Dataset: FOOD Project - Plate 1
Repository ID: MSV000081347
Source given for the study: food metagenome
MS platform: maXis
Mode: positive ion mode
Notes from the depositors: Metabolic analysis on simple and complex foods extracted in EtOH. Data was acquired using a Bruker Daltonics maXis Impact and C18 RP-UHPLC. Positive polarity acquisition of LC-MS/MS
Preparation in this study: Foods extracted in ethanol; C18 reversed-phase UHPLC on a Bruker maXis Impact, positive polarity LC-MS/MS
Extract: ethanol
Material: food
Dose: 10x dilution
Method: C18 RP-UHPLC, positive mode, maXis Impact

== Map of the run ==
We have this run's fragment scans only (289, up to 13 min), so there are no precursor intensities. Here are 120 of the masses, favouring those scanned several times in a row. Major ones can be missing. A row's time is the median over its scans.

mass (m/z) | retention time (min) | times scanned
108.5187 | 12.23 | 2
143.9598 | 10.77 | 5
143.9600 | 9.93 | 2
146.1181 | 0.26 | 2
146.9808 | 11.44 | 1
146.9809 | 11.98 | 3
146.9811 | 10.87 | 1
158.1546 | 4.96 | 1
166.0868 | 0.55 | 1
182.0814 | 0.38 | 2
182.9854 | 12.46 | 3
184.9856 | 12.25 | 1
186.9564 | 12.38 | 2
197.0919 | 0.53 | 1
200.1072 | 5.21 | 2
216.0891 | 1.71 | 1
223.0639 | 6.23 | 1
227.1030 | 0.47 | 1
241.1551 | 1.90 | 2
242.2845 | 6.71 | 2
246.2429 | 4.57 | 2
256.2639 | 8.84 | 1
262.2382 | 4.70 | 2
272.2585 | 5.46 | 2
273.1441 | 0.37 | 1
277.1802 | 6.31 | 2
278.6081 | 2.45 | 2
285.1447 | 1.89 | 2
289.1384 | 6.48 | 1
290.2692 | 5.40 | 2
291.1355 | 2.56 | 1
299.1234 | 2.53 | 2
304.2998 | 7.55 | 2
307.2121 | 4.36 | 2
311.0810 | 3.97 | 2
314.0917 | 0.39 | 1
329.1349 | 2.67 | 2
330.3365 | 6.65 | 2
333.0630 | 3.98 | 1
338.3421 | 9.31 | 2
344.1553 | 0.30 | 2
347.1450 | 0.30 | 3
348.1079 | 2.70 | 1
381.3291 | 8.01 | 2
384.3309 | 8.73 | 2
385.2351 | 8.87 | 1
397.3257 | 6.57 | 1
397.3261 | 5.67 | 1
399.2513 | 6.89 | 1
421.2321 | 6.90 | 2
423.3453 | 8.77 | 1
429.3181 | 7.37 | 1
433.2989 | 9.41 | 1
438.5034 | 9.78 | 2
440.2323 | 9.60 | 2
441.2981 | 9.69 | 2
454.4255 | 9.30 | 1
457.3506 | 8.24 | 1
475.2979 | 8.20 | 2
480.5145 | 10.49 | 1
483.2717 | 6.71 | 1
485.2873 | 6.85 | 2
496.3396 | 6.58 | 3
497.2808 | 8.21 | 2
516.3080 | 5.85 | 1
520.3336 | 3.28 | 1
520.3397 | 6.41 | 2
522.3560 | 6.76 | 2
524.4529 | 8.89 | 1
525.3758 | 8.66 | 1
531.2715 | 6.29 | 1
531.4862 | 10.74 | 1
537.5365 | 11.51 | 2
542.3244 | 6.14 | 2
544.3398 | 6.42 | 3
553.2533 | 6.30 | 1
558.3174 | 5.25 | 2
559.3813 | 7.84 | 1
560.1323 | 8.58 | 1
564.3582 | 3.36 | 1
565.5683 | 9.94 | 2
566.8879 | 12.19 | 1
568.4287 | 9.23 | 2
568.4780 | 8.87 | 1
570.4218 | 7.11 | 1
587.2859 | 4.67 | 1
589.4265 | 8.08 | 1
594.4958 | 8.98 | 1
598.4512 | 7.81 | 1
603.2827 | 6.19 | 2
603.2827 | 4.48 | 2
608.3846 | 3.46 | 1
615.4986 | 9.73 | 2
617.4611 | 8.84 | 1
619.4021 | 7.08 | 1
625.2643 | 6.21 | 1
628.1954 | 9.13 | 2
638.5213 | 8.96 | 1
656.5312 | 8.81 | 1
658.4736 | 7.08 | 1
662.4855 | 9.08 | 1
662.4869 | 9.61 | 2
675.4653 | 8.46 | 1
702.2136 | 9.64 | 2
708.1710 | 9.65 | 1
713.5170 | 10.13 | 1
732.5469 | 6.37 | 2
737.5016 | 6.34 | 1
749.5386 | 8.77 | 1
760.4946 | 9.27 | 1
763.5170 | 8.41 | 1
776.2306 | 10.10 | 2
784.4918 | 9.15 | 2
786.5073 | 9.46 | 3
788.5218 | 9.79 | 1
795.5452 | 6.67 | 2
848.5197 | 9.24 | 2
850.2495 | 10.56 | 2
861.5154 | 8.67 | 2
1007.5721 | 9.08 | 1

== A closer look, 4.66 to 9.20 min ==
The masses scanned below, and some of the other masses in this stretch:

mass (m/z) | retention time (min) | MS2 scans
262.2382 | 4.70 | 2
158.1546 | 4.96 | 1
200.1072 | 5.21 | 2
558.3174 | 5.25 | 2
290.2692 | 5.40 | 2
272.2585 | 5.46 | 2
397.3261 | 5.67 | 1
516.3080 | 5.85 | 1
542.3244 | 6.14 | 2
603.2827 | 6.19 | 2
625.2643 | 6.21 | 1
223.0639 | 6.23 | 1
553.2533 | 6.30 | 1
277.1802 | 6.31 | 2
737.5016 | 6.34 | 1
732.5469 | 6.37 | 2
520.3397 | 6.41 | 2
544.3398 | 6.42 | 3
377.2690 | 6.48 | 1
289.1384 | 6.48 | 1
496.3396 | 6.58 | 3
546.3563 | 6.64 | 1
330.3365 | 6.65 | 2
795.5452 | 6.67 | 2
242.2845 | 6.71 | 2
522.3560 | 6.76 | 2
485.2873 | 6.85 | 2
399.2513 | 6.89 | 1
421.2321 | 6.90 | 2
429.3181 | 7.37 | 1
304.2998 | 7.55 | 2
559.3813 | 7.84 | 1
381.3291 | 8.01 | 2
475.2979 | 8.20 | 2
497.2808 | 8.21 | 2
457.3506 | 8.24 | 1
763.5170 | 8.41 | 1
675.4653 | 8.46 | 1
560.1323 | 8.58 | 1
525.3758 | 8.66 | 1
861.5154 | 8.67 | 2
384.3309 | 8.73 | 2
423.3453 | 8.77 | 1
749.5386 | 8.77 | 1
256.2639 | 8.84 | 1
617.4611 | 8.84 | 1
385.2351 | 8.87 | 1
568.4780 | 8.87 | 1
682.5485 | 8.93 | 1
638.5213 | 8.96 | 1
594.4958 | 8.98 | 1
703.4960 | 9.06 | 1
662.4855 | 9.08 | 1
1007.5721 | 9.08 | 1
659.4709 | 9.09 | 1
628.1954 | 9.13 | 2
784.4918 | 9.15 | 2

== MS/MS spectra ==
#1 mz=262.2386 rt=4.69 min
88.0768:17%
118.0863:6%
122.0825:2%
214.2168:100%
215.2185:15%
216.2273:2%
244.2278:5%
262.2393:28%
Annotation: C14H32NO3+; most likely C14H31NO3 as [M+H]+. No structure assigned.
Chance of each structure for C14H31NO3 [M+H]+: N,N-bis(2-hydroxyethyl)decan-1-amine oxide, CCCCCCCCCC[N+]([O-])(CCO)CCO: 35% | other: 65%
Peak assignments: 262.2393 = precursor | 244.2278 = C14H30NO2+ | 214.2168 = C13H28NO+ | 118.0863 = C5H12NO2+ | 88.0768 = C4H10NO+

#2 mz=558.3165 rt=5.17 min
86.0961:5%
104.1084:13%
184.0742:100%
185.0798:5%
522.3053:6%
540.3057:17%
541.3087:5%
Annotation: Likely the lipid PC 20:4 (C28H48NO8P, [M+H]+). A better scan would help confirm this.
Peak assignments: 184.0742 = C5H15NO4P+ | 104.1084 = C5H14NO+ | 86.0961 = C5H12N+

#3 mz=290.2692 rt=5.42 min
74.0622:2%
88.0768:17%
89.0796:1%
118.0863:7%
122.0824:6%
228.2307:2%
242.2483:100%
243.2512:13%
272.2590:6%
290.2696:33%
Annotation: C16H36NO3+; most likely C16H35NO3 as [M+H]+. No structure assigned.
Chance of each structure for C16H35NO3 [M+H]+: N,N-bis(2-hydroxyethyl)dodecan-1-amine oxide, CCCCCCCCCCCC[N+]([O-])(CCO)CCO: 46% | other: 54%
Peak assignments: 290.2696 = precursor | 272.2590 = C16H34NO2+ | 242.2483 = C15H32NO+ | 122.0824 = C4H12NO3+ | 118.0863 = C5H12NO2+ | 88.0768 = C4H10NO+

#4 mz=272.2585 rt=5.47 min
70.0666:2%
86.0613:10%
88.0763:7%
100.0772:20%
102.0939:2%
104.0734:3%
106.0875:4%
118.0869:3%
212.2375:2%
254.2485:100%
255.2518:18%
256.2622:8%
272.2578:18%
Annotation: C16H34NO2+; most likely C16H33NO2 as [M+H]+. No structure assigned.
Chance of each structure for C16H33NO2 [M+H]+: CCCCCCCCCCCCN1CCOC(O)C1 (in silico): 11% | other: 89%
Peak assignments: 272.2578 = precursor | 254.2485 = C16H32NO+ | 106.0875 = C4H12NO2+ | 100.0772 = C5H10NO+ | 88.0763 = C4H10NO+ | 86.0613 = C4H8NO+

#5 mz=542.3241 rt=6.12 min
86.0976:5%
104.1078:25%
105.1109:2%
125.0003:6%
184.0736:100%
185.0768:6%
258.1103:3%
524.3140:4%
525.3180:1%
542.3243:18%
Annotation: Fragments are those of a lysophosphatidylcholine. Mass fits LPC 20:5, C28H48NO7P, as [M+H]+. Double-bond position and branching are not determined.
Peak assignments: 542.3243 = precursor | 184.0736 = C5H15NO4P+ | 125.0003 = C2H6O4P+ | 104.1078 = C5H14NO+ | 86.0976 = C5H12N+

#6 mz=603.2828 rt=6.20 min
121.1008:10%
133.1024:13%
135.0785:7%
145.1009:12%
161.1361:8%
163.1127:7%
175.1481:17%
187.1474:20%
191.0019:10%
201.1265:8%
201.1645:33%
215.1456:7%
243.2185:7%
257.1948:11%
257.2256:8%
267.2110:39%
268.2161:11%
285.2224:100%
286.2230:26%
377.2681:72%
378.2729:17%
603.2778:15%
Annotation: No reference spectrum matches. No confident formula. Fragments with one fitting formula: 163.1127 C11H15O+, 133.1024 C10H13+.

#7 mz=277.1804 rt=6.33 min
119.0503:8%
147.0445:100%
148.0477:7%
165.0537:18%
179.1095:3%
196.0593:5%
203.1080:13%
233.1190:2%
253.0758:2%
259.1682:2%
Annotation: C17H25O3+; most likely C17H24O3 as [M+H]+. No structure assigned.
Chance of each structure for C17H24O3 [M+H]+: 3,5-Di-tert-butyl-4-hydroxycinnamic acid, (E)-, CC(C)(C)c1cc(C=CC(=O)O)cc(C(C)(C)C)c1O: 48% | butyl 3-(4-butoxyphenyl)prop-2-enoate, CCCCOC(=O)C=Cc1ccc(OCCCC)cc1: 6% | other: 46%
Peak assignments: 203.1080 = C13H15O2+ | 147.0445 = C9H7O2+ | 119.0503 = C8H7O+

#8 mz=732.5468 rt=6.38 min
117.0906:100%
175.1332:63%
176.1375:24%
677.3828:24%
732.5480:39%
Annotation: Ion formula probably C36H78NO13+.

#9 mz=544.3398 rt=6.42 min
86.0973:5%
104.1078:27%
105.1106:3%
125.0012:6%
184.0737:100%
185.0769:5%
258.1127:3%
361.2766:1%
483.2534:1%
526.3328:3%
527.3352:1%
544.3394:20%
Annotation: Fragments are those of a lysophosphatidylcholine. Mass fits LPC 20:4, C28H50NO7P, as [M+H]+. The chain is known only by its carbons and double bonds.
Peak assignments: 544.3394 = precursor | 184.0737 = C5H15NO4P+ | 125.0012 = C2H6O4P+ | 104.1078 = C5H14NO+ | 86.0973 = C5H12N+

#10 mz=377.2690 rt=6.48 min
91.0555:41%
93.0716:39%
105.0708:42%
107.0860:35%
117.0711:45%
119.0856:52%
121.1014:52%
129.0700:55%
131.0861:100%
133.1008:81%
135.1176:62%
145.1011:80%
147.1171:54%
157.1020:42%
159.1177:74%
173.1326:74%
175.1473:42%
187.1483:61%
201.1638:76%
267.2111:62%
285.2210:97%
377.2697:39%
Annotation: C23H37O4+; most likely C23H36O4 as [M+H]+. No structure assigned.
Peak assignments: 377.2697 = precursor | 187.1483 = C14H19+ | 173.1326 = C13H17+ | 159.1177 = C12H15+ | 157.1020 = C12H13+ | 147.1171 = C11H15+ | 145.1011 = C11H13+ | 135.1176 = C10H15+ | 131.0861 = C10H11+ | 129.0700 = C10H9+ | 121.1014 = C9H13+ | 119.0856 = C9H11+ | 117.0711 = C9H9+ | 107.0860 = C8H11+ | 105.0708 = C8H9+ | 91.0555 = C7H7+

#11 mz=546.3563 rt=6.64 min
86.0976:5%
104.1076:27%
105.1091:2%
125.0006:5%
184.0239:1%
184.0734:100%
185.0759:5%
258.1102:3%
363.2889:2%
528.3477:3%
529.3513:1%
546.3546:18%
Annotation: lysophosphatidylcholine; LPC 20:3; C28H52NO7P; [M+H]+.
Peak assignments: 546.3546 = precursor | 184.0734 = C5H15NO4P+ | 125.0006 = C2H6O4P+ | 104.1076 = C5H14NO+ | 86.0976 = C5H12N+

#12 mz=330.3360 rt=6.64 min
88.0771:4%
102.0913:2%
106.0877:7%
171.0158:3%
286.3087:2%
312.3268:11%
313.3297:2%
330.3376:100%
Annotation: Ion formula C20H44NO2+; adduct and structure open. Class: Fatty Acyls.
Peak assignments: 330.3376 = precursor | 312.3268 = C20H42NO+

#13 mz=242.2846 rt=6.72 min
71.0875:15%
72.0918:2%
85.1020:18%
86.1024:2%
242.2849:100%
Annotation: Ion formula probably C16H36N+. A better scan would help confirm this.
Peak assignments: 242.2849 = precursor | 85.1020 = C6H13+

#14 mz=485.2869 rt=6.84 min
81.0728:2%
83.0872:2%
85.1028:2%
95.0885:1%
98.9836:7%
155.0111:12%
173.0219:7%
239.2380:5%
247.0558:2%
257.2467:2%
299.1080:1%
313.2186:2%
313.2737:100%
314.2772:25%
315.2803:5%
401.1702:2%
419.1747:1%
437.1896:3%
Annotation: Ion formula probably C22H46O9P+. This ion alone may not settle the call.

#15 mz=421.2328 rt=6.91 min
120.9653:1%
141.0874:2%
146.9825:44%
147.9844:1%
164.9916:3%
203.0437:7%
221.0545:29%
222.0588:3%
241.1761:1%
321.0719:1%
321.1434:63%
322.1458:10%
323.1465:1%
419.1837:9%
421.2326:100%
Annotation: Putatively Tri(butoxyethyl)phosphate (C18H39O7P, [M+Na]+): CCCCOCCOP(=O)(OCCOCCCC)OCCOCCCC Regioisomers cannot be ruled out by MS2. Class: Organic acids and derivatives > Organic phosphoric acids and derivatives.
Peak assignments: 421.2326 = precursor | 146.9825 = C2H5NaO4P+

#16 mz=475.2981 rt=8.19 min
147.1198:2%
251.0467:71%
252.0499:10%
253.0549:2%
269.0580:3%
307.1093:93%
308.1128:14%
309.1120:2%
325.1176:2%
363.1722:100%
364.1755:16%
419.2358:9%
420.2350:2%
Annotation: Ion formula C28H44O4P+; adduct and structure open. A better scan would help confirm this.

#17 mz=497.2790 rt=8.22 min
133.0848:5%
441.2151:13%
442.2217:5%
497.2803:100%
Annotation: Ion formula C28H43NaO4P+; adduct and structure open. This ion alone may not settle the call.

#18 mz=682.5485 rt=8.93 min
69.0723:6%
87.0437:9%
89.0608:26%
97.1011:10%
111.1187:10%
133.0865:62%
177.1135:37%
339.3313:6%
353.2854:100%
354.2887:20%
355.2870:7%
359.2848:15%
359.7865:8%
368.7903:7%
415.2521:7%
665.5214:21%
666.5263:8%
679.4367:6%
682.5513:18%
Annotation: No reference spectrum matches. No confident formula. Fragments with one fitting formula: 133.0865 C6H13O3+, 97.1011 C7H13+, 89.0608 C4H9O2+. Possible markers: 133.0865 (polyethylene glycol unit), 89.0608 (polyethylene glycol unit).

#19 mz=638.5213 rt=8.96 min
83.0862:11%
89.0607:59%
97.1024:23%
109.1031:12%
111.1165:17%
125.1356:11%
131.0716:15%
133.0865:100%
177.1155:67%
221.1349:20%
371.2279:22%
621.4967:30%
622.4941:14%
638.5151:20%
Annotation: Ion formula probably C34H72NO9+.
Peak assignments: 622.4941 = C33H68NO9+ | 621.4967 = C34H69O9+ | 177.1155 = C11H15NO+• | 131.0716 = C6H11O3+ | 111.1165 = C8H15+ | 97.1024 = C7H13+ | 83.0862 = C6H11+

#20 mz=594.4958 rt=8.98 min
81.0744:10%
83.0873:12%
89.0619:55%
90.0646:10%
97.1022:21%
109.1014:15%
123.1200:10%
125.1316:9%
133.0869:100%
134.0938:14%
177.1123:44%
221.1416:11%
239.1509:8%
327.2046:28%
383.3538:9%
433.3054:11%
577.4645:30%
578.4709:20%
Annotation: Tentatively CCCCCCCCC=CCCCCCCCCOCCOCCOCCOCCOCCOCCOCCO or a related isomer (C32H64O8, [M+NH4]+).
Peak assignments: 239.1509 = C10H23O6+ | 221.1416 = C13H19NO2+• | 109.1014 = C8H13+ | 97.1022 = C7H13+

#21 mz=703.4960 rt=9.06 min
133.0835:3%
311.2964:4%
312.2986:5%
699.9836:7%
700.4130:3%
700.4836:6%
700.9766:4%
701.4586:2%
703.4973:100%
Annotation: Ion formula probably C36H72NaO11+.

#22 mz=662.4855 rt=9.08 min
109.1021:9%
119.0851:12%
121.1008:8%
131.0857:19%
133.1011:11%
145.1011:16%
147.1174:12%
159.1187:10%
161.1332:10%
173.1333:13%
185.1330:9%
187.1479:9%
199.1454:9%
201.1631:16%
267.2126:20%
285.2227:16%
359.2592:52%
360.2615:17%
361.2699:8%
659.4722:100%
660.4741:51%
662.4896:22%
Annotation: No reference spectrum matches. No confident formula. Fragments with one fitting formula: 173.1333 C13H17+, 161.1332 C12H17+, 147.1174 C11H15+, 131.0857 C10H11+, 109.1021 C8H13+.

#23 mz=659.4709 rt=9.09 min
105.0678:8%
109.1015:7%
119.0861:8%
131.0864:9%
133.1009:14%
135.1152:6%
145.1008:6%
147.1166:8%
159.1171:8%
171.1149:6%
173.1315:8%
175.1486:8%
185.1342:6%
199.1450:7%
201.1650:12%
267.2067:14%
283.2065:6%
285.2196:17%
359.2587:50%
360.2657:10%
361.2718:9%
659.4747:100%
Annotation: Tentatively CCCCCCCCCCCCCCCCCC(=O)OCCOCCOCCOCCOCCOCCOCCOCCO or a related isomer (C34H68O10, [M+Na]+). This ion alone may not settle the call.
Peak assignments: 659.4747 = precursor | 283.2065 = C20H27O+ | 201.1650 = C15H21+ | 185.1342 = C14H17+ | 175.1486 = C13H19+ | 159.1171 = C12H15+ | 131.0864 = C10H11+ | 119.0861 = C9H11+ | 109.1015 = C8H13+

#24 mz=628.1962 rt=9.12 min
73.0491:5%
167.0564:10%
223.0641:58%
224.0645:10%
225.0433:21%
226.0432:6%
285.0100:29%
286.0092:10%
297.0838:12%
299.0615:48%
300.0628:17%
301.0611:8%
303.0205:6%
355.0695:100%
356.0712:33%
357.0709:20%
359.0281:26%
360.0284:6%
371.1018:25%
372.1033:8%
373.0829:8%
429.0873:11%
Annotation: Likely siloxane background ion.

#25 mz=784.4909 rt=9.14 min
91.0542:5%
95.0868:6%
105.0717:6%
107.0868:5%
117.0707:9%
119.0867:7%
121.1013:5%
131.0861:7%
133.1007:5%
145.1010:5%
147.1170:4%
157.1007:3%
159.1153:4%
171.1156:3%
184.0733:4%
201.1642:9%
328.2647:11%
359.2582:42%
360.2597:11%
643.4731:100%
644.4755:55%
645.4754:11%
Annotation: Fragments are those of a phosphatidylethanolamine. Mass fits PE 40:10, C45H70NO8P, as [M+H]+. Only the total of carbons and double bonds is known.
Peak assignments: 328.2647 = C22H34NO+ | 201.1642 = C15H21+ | 147.1170 = C11H15+ | 131.0861 = C10H11+ | 121.1013 = C9H13+ | 119.0867 = C9H11+ | 117.0707 = C9H9+ | 107.0868 = C8H11+ | 95.0868 = C7H11+ | 91.0542 = C7H7+

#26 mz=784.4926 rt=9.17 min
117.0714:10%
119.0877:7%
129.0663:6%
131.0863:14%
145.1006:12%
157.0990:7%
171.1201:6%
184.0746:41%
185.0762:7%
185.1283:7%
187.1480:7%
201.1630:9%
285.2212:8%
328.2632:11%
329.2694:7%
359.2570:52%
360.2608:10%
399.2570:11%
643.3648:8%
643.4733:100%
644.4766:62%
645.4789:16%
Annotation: Ion formula C45H71NO8P+; adduct and structure open.

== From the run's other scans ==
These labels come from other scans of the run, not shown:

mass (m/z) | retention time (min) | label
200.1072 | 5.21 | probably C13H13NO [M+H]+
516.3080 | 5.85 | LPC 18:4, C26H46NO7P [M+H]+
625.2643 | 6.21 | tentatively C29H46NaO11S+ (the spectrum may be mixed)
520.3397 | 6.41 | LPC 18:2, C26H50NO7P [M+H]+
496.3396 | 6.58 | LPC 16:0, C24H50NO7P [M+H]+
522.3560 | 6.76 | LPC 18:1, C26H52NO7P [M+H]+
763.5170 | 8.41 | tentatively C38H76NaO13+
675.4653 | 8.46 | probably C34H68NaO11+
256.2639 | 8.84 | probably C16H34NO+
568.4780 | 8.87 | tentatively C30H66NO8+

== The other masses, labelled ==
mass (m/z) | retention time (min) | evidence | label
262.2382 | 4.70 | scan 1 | probably C14H31NO3 [M+H]+
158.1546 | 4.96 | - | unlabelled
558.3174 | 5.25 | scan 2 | likely PC 20:4, C28H48NO8P [M+H]+
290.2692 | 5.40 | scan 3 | probably C16H35NO3 [M+H]+
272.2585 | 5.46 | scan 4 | probably C16H33NO2 [M+H]+
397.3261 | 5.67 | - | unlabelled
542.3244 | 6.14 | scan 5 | LPC 20:5, C28H48NO7P [M+H]+
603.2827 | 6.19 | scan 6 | unlabelled
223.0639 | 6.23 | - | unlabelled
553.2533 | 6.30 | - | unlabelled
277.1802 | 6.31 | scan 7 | probably C17H24O3 [M+H]+
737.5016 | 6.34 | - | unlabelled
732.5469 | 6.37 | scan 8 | tentatively C36H78NO13+
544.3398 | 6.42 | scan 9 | LPC 20:4, C28H50NO7P [M+H]+
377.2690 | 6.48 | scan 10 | probably C23H36O4 [M+H]+
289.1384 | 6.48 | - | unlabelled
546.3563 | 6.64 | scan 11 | LPC 20:3, C28H52NO7P [M+H]+
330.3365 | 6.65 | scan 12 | C20H44NO2+
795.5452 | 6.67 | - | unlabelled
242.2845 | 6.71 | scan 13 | tentatively C16H36N+
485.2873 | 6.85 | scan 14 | tentatively C22H46O9P+
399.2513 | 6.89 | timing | probably [M+H]+ of the molecule that gives 421.2321 (putatively Tri(butoxyethyl)phosphate), usually a lab contaminant
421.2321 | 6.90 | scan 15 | putatively Tri(butoxyethyl)phosphate, C18H39O7P [M+Na]+, usually a lab contaminant
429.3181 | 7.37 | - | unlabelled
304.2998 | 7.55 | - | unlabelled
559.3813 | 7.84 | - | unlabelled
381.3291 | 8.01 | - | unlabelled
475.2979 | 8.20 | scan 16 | probably C28H44O4P+
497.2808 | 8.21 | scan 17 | probably C28H43NaO4P+
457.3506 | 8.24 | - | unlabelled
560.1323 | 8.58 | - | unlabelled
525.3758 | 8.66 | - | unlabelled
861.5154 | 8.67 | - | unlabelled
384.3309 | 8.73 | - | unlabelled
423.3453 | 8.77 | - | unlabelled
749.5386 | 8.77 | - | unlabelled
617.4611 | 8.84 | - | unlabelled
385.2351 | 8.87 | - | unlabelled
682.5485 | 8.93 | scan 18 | unlabelled
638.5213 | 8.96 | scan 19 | tentatively C34H72NO9+
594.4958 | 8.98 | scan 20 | tentatively CCCCCCCCC=CCCCCCCCCOCCOCCOCCOCCOCCOCCOCCO or an isomer, C32H64O8 [M+NH4]+, usually a lab contaminant
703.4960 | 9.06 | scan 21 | tentatively C36H72NaO11+
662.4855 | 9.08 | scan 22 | unlabelled
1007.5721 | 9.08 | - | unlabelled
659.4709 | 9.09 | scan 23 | tentatively CCCCCCCCCCCCCCCCCC(=O)OCCOCCOCCOCCOCCOCCOCCOCCO or an isomer, C34H68O10 [M+Na]+, usually a lab contaminant
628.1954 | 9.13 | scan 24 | probably a siloxane background ion
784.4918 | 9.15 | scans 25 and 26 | PE 40:10, C45H70NO8P [M+H]+

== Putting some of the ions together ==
- At 6.90 min, 2 masses probably come from one molecule, putatively Tri(butoxyethyl)phosphate (C18H39O7P), usually a lab contaminant: 421.2321 [M+Na]+ and 399.2513 [M+H]+.